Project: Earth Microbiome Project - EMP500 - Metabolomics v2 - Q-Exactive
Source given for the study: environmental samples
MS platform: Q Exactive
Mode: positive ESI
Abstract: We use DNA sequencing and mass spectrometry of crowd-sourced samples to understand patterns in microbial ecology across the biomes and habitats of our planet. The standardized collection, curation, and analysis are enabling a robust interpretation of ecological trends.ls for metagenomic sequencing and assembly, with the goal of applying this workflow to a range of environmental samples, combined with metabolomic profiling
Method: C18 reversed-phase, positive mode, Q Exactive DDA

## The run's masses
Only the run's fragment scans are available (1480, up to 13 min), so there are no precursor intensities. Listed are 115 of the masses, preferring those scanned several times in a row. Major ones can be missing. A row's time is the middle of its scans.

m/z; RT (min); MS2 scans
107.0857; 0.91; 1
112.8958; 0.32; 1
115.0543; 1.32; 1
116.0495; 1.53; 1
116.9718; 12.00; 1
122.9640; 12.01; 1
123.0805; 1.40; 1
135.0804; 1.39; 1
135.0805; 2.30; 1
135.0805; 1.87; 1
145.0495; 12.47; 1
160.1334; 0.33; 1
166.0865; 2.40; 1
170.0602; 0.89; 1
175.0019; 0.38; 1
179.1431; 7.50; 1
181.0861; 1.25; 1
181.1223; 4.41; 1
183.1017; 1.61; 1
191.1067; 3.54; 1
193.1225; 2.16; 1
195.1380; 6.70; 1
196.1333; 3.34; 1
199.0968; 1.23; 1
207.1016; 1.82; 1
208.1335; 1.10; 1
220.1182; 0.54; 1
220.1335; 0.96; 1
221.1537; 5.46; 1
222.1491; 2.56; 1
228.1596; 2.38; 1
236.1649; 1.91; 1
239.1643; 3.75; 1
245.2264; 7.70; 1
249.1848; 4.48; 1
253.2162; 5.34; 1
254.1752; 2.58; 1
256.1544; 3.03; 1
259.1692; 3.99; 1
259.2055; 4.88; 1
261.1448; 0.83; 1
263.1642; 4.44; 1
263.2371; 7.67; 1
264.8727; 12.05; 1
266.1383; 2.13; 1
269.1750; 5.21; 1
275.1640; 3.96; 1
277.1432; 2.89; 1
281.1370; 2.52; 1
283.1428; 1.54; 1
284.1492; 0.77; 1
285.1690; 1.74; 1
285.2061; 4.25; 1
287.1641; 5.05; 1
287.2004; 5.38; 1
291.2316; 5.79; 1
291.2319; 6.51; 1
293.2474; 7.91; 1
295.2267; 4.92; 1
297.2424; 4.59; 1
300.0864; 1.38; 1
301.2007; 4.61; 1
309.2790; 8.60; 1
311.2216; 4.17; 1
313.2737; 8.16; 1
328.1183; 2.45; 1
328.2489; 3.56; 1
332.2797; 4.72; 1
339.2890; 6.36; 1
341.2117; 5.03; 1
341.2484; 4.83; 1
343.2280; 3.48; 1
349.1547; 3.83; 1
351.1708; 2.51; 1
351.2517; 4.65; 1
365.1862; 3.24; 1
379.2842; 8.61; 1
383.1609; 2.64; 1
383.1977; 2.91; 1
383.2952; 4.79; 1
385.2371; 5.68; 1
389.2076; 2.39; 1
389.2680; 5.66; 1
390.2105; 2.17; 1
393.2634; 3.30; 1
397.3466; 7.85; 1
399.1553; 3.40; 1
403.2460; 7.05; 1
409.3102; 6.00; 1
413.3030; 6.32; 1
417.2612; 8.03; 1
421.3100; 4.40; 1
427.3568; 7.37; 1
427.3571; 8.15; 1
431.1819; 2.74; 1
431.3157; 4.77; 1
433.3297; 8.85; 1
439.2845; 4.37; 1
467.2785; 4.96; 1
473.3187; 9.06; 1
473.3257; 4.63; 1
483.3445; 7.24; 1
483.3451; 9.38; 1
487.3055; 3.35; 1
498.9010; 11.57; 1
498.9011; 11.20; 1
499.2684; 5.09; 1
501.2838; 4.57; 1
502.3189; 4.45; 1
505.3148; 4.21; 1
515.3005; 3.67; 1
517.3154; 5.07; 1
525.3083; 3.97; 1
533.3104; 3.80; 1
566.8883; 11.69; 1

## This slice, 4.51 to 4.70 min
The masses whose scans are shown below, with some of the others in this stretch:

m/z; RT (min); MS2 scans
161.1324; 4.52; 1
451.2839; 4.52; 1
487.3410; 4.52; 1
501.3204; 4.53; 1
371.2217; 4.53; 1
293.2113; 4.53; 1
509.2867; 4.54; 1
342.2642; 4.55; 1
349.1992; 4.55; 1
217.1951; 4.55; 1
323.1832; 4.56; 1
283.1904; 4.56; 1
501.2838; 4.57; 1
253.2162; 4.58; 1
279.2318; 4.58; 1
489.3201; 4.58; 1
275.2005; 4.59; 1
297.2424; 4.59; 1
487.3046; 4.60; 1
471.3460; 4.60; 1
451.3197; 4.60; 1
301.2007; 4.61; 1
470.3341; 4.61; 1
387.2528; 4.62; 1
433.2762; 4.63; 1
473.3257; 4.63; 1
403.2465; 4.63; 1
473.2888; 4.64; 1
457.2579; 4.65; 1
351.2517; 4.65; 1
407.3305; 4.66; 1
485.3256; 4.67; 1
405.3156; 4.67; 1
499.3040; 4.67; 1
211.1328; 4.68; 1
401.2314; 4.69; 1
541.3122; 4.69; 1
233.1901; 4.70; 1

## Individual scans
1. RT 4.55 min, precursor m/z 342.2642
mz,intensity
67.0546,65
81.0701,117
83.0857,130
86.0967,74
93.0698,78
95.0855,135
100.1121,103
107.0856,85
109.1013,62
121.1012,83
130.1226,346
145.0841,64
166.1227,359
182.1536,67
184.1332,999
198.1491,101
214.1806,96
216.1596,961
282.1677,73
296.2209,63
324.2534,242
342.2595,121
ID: Composition C19H36NO4+; not identified further. (p = 1.00).
Peak formulas, by exact mass: 324.2534 C19H34NO3+ (H2O lost); 216.1596 C11H22NO3+; 214.1806 C12H24NO2+; 198.1491 C11H20NO2+; 184.1332 C10H18NO2+; 182.1536 C11H20NO+; 166.1227 C10H16NO+; 130.1226 C7H16NO+; 109.1013 C8H13+; 107.0856 C8H11+; 100.1121 C6H14N+; 95.0855 C7H11+; 93.0698 C7H9+; 86.0967 C5H12N+; 83.0857 C6H11+; 81.0701 C6H9+; 67.0546 C5H7+

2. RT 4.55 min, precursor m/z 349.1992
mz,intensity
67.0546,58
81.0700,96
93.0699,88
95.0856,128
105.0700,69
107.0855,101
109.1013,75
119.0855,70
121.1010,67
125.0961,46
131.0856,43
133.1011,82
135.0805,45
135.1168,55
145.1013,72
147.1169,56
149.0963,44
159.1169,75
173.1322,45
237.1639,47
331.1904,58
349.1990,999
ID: Tentative composition C18H30NaO5+. Another ion of the same compound would help confirm this. (p = 0.69).
Peak formulas, by exact mass: 349.1990 precursor; 149.0963 C10H13O+; 125.0961 C8H13O+; 119.0855 C9H11+; 109.1013 C8H13+; 107.0855 C8H11+; 105.0700 C8H9+; 95.0856 C7H11+; 93.0699 C7H9+; 81.0700 C6H9+; 67.0546 C5H7+

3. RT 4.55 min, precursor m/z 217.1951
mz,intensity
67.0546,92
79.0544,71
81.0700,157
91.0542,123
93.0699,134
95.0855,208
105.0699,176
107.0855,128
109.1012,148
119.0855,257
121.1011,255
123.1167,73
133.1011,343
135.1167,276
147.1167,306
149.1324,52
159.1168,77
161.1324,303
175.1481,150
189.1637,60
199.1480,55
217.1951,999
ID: Composition C16H25+; not identified further. (p = 1.00).
Peak formulas, by exact mass: 217.1951 precursor; 189.1637 C14H21+ (C2H4 lost); 175.1481 C13H19+ (C3H6 lost); 149.1324 C11H17+ (C5H8 lost); 119.0855 C9H11+ (C7H14 lost); 109.1012 C8H13+; 107.0855 C8H11+; 105.0699 C8H9+; 95.0855 C7H11+; 93.0699 C7H9+; 91.0542 C7H7+; 81.0700 C6H9+; 79.0544 C6H7+; 67.0546 C5H7+

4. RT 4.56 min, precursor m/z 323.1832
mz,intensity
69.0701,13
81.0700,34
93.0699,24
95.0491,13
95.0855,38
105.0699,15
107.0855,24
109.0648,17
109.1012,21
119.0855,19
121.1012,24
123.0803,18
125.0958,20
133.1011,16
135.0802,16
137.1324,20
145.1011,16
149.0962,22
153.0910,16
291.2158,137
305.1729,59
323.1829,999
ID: Precursor loses H2O to 305.1729. Low-mass fragments fit 137.1324 C10H17+, 125.0958 C8H13O+, 119.0855 C9H11+, 109.1012 C8H13+, 109.0648 C7H9O+, 107.0855 C8H11+, 105.0699 C8H9+, 95.0855 C7H11+, 95.0491 C6H7O+, 93.0699 C7H9+, 81.0700 C6H9+, 69.0701 C5H9+.

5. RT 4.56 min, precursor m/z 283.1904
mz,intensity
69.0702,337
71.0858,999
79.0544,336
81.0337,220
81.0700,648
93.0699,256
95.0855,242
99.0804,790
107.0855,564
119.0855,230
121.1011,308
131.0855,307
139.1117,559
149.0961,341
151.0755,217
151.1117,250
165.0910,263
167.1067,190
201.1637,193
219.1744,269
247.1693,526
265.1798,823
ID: Composition C16H27O4+; not identified further. (p = 1.00).
Peak formulas, by exact mass: 265.1798 C16H25O3+ (H2O lost); 247.1693 C16H23O2+ (2 H2O lost); 219.1744 C15H23O+ (CH2O2 + H2O lost); 201.1637 C15H21+; 167.1067 C10H15O2+; 165.0910 C10H13O2+; 151.1117 C10H15O+; 151.0755 C9H11O2+; 149.0961 C10H13O+; 139.1117 C9H15O+; 119.0855 C9H11+; 107.0855 C8H11+; 99.0804 C6H11O+; 95.0855 C7H11+; 93.0699 C7H9+; 81.0700 C6H9+; 81.0337 C5H5O+; 79.0544 C6H7+; 71.0858 C5H11+; 69.0702 C5H9+

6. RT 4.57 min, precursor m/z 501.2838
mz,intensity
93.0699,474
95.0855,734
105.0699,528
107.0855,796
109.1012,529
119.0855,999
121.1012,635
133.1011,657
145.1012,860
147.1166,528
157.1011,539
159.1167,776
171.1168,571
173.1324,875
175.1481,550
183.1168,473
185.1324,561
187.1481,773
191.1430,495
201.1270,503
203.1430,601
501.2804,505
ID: Tentative composition C27H42NaO7+. Another ion of the same compound would help confirm this. (p = 0.72).
Peak formulas, by exact mass: 501.2804 precursor; 203.1430 C14H19O+; 201.1270 C14H17O+; 191.1430 C13H19O+; 187.1481 C14H19+; 185.1324 C14H17+; 183.1168 C14H15+; 175.1481 C13H19+; 171.1168 C13H15+; 119.0855 C9H11+; 109.1012 C8H13+; 107.0855 C8H11+; 105.0699 C8H9+; 95.0855 C7H11+; 93.0699 C7H9+

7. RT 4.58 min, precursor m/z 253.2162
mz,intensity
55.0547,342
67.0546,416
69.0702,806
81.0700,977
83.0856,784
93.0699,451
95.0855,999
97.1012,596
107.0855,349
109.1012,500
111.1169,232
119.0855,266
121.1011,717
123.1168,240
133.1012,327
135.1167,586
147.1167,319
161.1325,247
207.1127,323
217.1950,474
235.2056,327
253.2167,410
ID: Precursor loses H2O to 235.2056, 2 H2O to 217.1950. Low-mass fragments fit 111.1169 C8H15+, 109.1012 C8H13+, 107.0855 C8H11+, 97.1012 C7H13+, 95.0855 C7H11+, 93.0699 C7H9+, 83.0856 C6H11+, 81.0700 C6H9+, 69.0702 C5H9+, 67.0546 C5H7+, 55.0547 C4H7+.

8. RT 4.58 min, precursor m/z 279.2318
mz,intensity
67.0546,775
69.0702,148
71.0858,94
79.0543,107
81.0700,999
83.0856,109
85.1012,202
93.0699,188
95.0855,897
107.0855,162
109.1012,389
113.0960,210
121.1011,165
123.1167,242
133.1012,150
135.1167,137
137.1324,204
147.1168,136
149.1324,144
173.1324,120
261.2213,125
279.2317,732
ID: Composition C18H31O2+; not identified further. (p = 1.00). Likely class: Fatty Acyls.
Peak formulas, by exact mass: 279.2317 precursor; 261.2213 C18H29O+ (H2O lost); 149.1324 C11H17+; 137.1324 C10H17+; 113.0960 C7H13O+; 109.1012 C8H13+; 107.0855 C8H11+; 95.0855 C7H11+; 93.0699 C7H9+; 85.1012 C6H13+; 83.0856 C6H11+; 81.0700 C6H9+; 79.0543 C6H7+; 71.0858 C5H11+; 69.0702 C5H9+; 67.0546 C5H7+

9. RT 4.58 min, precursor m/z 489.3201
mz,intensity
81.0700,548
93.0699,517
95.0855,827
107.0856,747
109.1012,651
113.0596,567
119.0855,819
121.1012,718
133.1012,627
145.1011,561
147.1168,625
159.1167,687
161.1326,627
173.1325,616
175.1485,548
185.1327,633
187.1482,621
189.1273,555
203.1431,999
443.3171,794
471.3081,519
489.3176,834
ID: Level 3: related to the [M+H]+ ion of a known compound, CC(C(=O)O)C1CCC2(C)C3C(=O)C=C4C(CCC(=O)C4(C)C)C3(C)CCC12C, with +C4H8O2 (+88.0524 Da). Formula C29H44O6, [M+H]+. Treat the relationship as a lead only.
Peak formulas, by exact mass: 489.3176 precursor; 443.3171 C28H43O4+ (CH2O2 lost); 203.1431 C14H19O+; 189.1273 C13H17O+; 175.1485 C13H19+; 119.0855 C9H11+; 109.1012 C8H13+; 107.0856 C8H11+; 95.0855 C7H11+; 93.0699 C7H9+; 81.0700 C6H9+

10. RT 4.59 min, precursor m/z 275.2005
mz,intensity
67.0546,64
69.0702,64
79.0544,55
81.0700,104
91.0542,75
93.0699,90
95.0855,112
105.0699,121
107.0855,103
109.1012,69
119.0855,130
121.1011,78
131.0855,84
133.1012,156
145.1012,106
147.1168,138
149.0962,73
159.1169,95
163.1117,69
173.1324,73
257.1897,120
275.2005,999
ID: Composition C18H27O2+; not identified further. (p = 1.00). Likely class: Fatty Acyls.
Peak formulas, by exact mass: 275.2005 precursor; 257.1897 C18H25O+ (H2O lost); 163.1117 C11H15O+; 149.0962 C10H13O+; 119.0855 C9H11+; 109.1012 C8H13+; 107.0855 C8H11+; 105.0699 C8H9+; 95.0855 C7H11+; 93.0699 C7H9+; 91.0542 C7H7+; 81.0700 C6H9+; 79.0544 C6H7+; 69.0702 C5H9+; 67.0546 C5H7+

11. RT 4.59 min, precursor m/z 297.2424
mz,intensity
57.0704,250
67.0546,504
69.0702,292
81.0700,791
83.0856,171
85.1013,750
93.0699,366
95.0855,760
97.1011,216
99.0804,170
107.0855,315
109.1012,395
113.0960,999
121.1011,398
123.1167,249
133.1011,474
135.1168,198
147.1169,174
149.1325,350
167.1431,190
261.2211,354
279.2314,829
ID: Composition C18H33O3+; not identified further. (p = 1.00).
Peak formulas, by exact mass: 279.2314 C18H31O2+ (H2O lost); 261.2211 C18H29O+ (2 H2O lost); 167.1431 C11H19O+; 149.1325 C11H17+; 113.0960 C7H13O+; 109.1012 C8H13+; 107.0855 C8H11+; 99.0804 C6H11O+; 97.1011 C7H13+; 95.0855 C7H11+; 93.0699 C7H9+; 85.1013 C6H13+; 83.0856 C6H11+; 81.0700 C6H9+; 69.0702 C5H9+; 67.0546 C5H7+; 57.0704 C4H9+

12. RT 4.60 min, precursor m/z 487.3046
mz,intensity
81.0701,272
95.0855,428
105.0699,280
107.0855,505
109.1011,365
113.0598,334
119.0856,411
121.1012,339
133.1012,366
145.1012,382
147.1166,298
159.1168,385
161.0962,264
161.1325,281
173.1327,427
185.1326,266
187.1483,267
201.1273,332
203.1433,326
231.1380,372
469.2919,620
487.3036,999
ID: Composition C29H43O6+; not identified further. A better scan would help confirm this. (p = 0.91).
Peak formulas, by exact mass: 487.3036 precursor; 231.1380 C15H19O2+; 203.1433 C14H19O+; 201.1273 C14H17O+; 187.1483 C14H19+; 185.1326 C14H17+; 161.0962 C11H13O+; 119.0856 C9H11+; 113.0598 C6H9O2+; 109.1011 C8H13+; 107.0855 C8H11+; 105.0699 C8H9+; 95.0855 C7H11+; 81.0701 C6H9+

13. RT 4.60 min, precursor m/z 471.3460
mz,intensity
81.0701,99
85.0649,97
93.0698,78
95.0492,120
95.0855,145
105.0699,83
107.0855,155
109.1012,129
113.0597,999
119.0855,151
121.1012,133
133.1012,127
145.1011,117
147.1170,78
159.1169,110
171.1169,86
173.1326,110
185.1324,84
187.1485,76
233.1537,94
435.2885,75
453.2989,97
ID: Composition C30H47O4+; not identified further. (p = 0.98).
Peak formulas, by exact mass: 233.1537 C15H21O2+; 187.1485 C14H19+; 185.1324 C14H17+; 171.1169 C13H15+; 119.0855 C9H11+; 113.0597 C6H9O2+; 109.1012 C8H13+; 107.0855 C8H11+; 105.0699 C8H9+; 95.0855 C7H11+; 95.0492 C6H7O+; 93.0698 C7H9+; 85.0649 C5H9O+; 81.0701 C6H9+

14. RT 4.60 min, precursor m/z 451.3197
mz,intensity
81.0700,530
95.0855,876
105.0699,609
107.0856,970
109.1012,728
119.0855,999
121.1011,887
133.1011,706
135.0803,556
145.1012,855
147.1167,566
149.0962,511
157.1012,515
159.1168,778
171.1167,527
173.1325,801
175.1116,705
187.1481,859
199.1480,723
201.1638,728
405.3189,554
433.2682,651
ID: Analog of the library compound (CC1(C(=O)O)CCC2(C)CCC3(C)C(=C2C1)CC(=O)C1C2(C)CCC(=O)C(C)(C)C2CCC13C); mass difference -18.0106, -H2O. That gives C30H43O3+. Treat the relationship as a lead only.
Peak formulas, by exact mass: 199.1480 C15H19+; 187.1481 C14H19+; 175.1116 C12H15O+; 171.1167 C13H15+; 149.0962 C10H13O+; 119.0855 C9H11+; 109.1012 C8H13+; 107.0856 C8H11+; 105.0699 C8H9+; 95.0855 C7H11+; 81.0700 C6H9+

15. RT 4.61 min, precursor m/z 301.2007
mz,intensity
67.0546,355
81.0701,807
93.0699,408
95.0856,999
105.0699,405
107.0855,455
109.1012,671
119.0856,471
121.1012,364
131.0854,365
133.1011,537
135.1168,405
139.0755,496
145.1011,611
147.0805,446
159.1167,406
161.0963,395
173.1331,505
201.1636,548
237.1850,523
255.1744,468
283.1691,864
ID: Tentative composition C16H29O5+. (p = 0.53).
Peak formulas, by exact mass: 237.1850 C15H25O2+ (CH2O2 + H2O lost); 201.1636 C15H21+; 161.0963 C11H13O+; 147.0805 C10H11O+; 139.0755 C8H11O2+; 119.0856 C9H11+; 109.1012 C8H13+; 107.0855 C8H11+; 105.0699 C8H9+; 95.0856 C7H11+; 93.0699 C7H9+; 81.0701 C6H9+; 67.0546 C5H7+

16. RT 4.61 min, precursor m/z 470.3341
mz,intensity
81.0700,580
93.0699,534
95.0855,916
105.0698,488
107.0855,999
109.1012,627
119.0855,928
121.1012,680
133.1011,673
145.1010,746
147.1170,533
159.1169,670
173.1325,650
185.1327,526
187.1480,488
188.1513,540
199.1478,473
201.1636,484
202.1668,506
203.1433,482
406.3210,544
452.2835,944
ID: Composition C30H45O4+; not identified further. What was isolated is the M+1 isotope of that ion. (p = 0.95)

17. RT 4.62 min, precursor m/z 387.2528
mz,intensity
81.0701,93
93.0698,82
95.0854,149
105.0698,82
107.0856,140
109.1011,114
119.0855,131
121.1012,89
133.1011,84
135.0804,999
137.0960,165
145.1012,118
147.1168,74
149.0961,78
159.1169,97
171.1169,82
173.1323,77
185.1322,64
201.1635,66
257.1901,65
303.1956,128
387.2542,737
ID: C24H35O4+; most likely C24H34O4 as [M+H]+. No structure assigned. (p = 0.74).
Ranked candidates for C24H34O4 [M+H]+: 0.08 Medroxyprogesterone acetate, CC(=O)OC1(C(C)=O)CCC2C3CC(C)C4=CC(=O)CCC4(C)C3CCC21C; 0.05 CC(=O)OC1=CC2=C(C)CC3C(CCC4(C)C3CCC(=O)C4(C)O)C2(C)CC1; 0.04 CC(=O)OCC1CC(=O)C=C2CCC3C4CCC(C(C)=O)C4(C)CCC3C21C; 0.03 CC(=O)OC1CC(=O)C=C2C(C)CC3C4CCC(C(C)=O)C4(C)CCC3C21C; 0.80 not listed
Peak formulas, by exact mass: 387.2542 precursor; 303.1956 C19H27O3+ (C5H8O lost); 257.1901 C18H25O+; 201.1635 C15H21+; 185.1322 C14H17+; 171.1169 C13H15+; 149.0961 C10H13O+; 137.0960 C9H13O+; 119.0855 C9H11+; 109.1011 C8H13+; 107.0856 C8H11+; 105.0698 C8H9+; 95.0854 C7H11+; 93.0698 C7H9+; 81.0701 C6H9+

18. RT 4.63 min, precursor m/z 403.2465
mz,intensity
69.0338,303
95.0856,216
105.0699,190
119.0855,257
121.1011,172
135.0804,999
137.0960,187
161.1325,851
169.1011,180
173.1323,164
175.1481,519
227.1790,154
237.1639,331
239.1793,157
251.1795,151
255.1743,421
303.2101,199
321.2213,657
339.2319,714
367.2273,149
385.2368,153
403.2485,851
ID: C24H35O5+; most likely C24H34O5 as [M+H]+. No structure assigned. A better scan would help confirm this. (p = 0.78).
Peak formulas, by exact mass: 403.2485 precursor; 385.2368 C24H33O4+ (H2O lost); 367.2273 C24H31O3+ (2 H2O lost); 339.2319 C23H31O2+ (CH2O2 + H2O lost); 321.2213 C23H29O+; 303.2101 C23H27+; 255.1743 C18H23O+; 251.1795 C19H23+; 239.1793 C18H23+; 237.1639 C18H21+; 227.1790 C17H23+; 175.1481 C13H19+; 169.1011 C13H13+; 137.0960 C9H13O+; 119.0855 C9H11+; 105.0699 C8H9+; 95.0856 C7H11+; 69.0338 C4H5O+

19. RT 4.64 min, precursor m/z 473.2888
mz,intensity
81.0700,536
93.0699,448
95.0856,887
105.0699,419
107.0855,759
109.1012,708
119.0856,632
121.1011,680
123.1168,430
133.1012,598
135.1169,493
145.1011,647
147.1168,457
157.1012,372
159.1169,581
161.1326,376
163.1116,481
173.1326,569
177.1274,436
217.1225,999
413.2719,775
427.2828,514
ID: Tentative composition C28H41O6+. A better scan would help confirm this. (p = 0.77).
Peak formulas, by exact mass: 427.2828 C27H39O4+ (CH2O2 lost); 217.1225 C14H17O2+; 177.1274 C12H17O+; 163.1116 C11H15O+; 119.0856 C9H11+; 109.1012 C8H13+; 107.0855 C8H11+; 105.0699 C8H9+; 95.0856 C7H11+; 93.0699 C7H9+; 81.0700 C6H9+

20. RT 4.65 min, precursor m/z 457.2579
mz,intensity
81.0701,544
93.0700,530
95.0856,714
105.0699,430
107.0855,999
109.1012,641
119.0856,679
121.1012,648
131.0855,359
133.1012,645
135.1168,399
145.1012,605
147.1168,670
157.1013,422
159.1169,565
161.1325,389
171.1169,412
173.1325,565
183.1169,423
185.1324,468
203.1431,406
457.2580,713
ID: Ranked ion formulas (unconfirmed): C27H37O6+ 0.68. Under C27H37O6+: fragment formulas: 203.1431 C14H19O+, 185.1324 C14H17+, 183.1169 C14H15+, 171.1169 C13H15+, 119.0856 C9H11+, 109.1012 C8H13+, 107.0855 C8H11+, 105.0699 C8H9+, 95.0856 C7H11+, 93.0700 C7H9+, 81.0701 C6H9+.

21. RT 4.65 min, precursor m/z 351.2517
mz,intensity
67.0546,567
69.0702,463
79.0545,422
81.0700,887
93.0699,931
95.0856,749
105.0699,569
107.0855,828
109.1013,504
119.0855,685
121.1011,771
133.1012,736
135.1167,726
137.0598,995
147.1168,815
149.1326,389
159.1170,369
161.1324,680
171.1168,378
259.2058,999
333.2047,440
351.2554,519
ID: Tentatively the lipid MG 18:4 (C21H34O4, [M+H]+). (p = 0.51).
Peak formulas, by exact mass: 351.2554 precursor; 259.2058 C18H27O+ (C3H8O3 lost); 171.1168 C13H15+; 149.1326 C11H17+; 137.0598 C8H9O2+; 119.0855 C9H11+; 109.1013 C8H13+; 107.0855 C8H11+; 105.0699 C8H9+; 95.0856 C7H11+; 93.0699 C7H9+; 81.0700 C6H9+; 79.0545 C6H7+; 69.0702 C5H9+; 67.0546 C5H7+

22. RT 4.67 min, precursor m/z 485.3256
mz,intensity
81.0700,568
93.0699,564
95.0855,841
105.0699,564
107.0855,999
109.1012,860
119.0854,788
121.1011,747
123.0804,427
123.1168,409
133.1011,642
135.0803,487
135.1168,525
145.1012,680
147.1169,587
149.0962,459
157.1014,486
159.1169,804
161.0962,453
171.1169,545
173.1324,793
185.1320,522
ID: Composition C30H45O5+; not identified further. (p = 0.99).
Peak formulas, by exact mass: 185.1320 C14H17+; 171.1169 C13H15+; 161.0962 C11H13O+; 149.0962 C10H13O+; 119.0854 C9H11+; 109.1012 C8H13+; 107.0855 C8H11+; 105.0699 C8H9+; 95.0855 C7H11+; 93.0699 C7H9+; 81.0700 C6H9+

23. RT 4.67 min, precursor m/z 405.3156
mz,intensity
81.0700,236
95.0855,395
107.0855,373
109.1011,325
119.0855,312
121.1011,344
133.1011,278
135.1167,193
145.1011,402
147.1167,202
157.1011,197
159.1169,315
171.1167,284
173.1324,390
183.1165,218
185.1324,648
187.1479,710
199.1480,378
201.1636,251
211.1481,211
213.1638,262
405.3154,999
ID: Composition C29H41O+; not identified further. (p = 0.93).
Peak formulas, by exact mass: 405.3154 precursor; 213.1638 C16H21+; 211.1481 C16H19+; 201.1636 C15H21+; 199.1480 C15H19+; 187.1479 C14H19+; 185.1324 C14H17+; 183.1165 C14H15+; 171.1167 C13H15+; 119.0855 C9H11+; 109.1011 C8H13+; 107.0855 C8H11+; 95.0855 C7H11+; 81.0700 C6H9+

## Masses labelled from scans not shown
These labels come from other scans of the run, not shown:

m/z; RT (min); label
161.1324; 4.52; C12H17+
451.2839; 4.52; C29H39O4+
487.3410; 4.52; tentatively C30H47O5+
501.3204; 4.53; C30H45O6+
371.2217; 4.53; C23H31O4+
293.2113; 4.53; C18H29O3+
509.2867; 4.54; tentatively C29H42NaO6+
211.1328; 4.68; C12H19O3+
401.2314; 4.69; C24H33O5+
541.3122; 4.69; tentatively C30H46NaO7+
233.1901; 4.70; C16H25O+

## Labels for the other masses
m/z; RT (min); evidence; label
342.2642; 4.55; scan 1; C19H36NO4+
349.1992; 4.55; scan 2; tentatively C18H30NaO5+
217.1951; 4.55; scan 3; C16H25+
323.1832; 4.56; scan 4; unlabelled
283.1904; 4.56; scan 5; C16H27O4+
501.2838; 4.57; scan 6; tentatively C27H42NaO7+
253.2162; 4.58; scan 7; unlabelled
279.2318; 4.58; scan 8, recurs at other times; C18H31O2+ (perhaps background, or a peak's tail)
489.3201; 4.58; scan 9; probably C29H44O6 [M+H]+
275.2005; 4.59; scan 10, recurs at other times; C18H27O2+ (perhaps background, or a peak's tail)
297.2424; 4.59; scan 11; C18H33O3+
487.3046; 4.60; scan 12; probably C29H43O6+
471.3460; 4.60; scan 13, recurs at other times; C30H47O4+ (perhaps background, or a peak's tail)
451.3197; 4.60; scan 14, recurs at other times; C30H43O3+ (perhaps background, or a peak's tail)
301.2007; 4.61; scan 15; tentatively C16H29O5+
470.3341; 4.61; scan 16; perhaps an isotope peak of C30H45O4+
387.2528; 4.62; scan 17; probably C24H34O4 [M+H]+
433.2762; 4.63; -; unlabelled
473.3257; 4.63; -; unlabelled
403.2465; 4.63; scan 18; probably C24H34O5 [M+H]+
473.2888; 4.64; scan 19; tentatively C28H41O6+
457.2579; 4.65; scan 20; unlabelled
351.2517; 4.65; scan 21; tentatively MG 18:4, C21H34O4 [M+H]+
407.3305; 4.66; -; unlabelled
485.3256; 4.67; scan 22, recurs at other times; C30H45O5+ (perhaps background, or a peak's tail)
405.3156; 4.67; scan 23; C29H41O+
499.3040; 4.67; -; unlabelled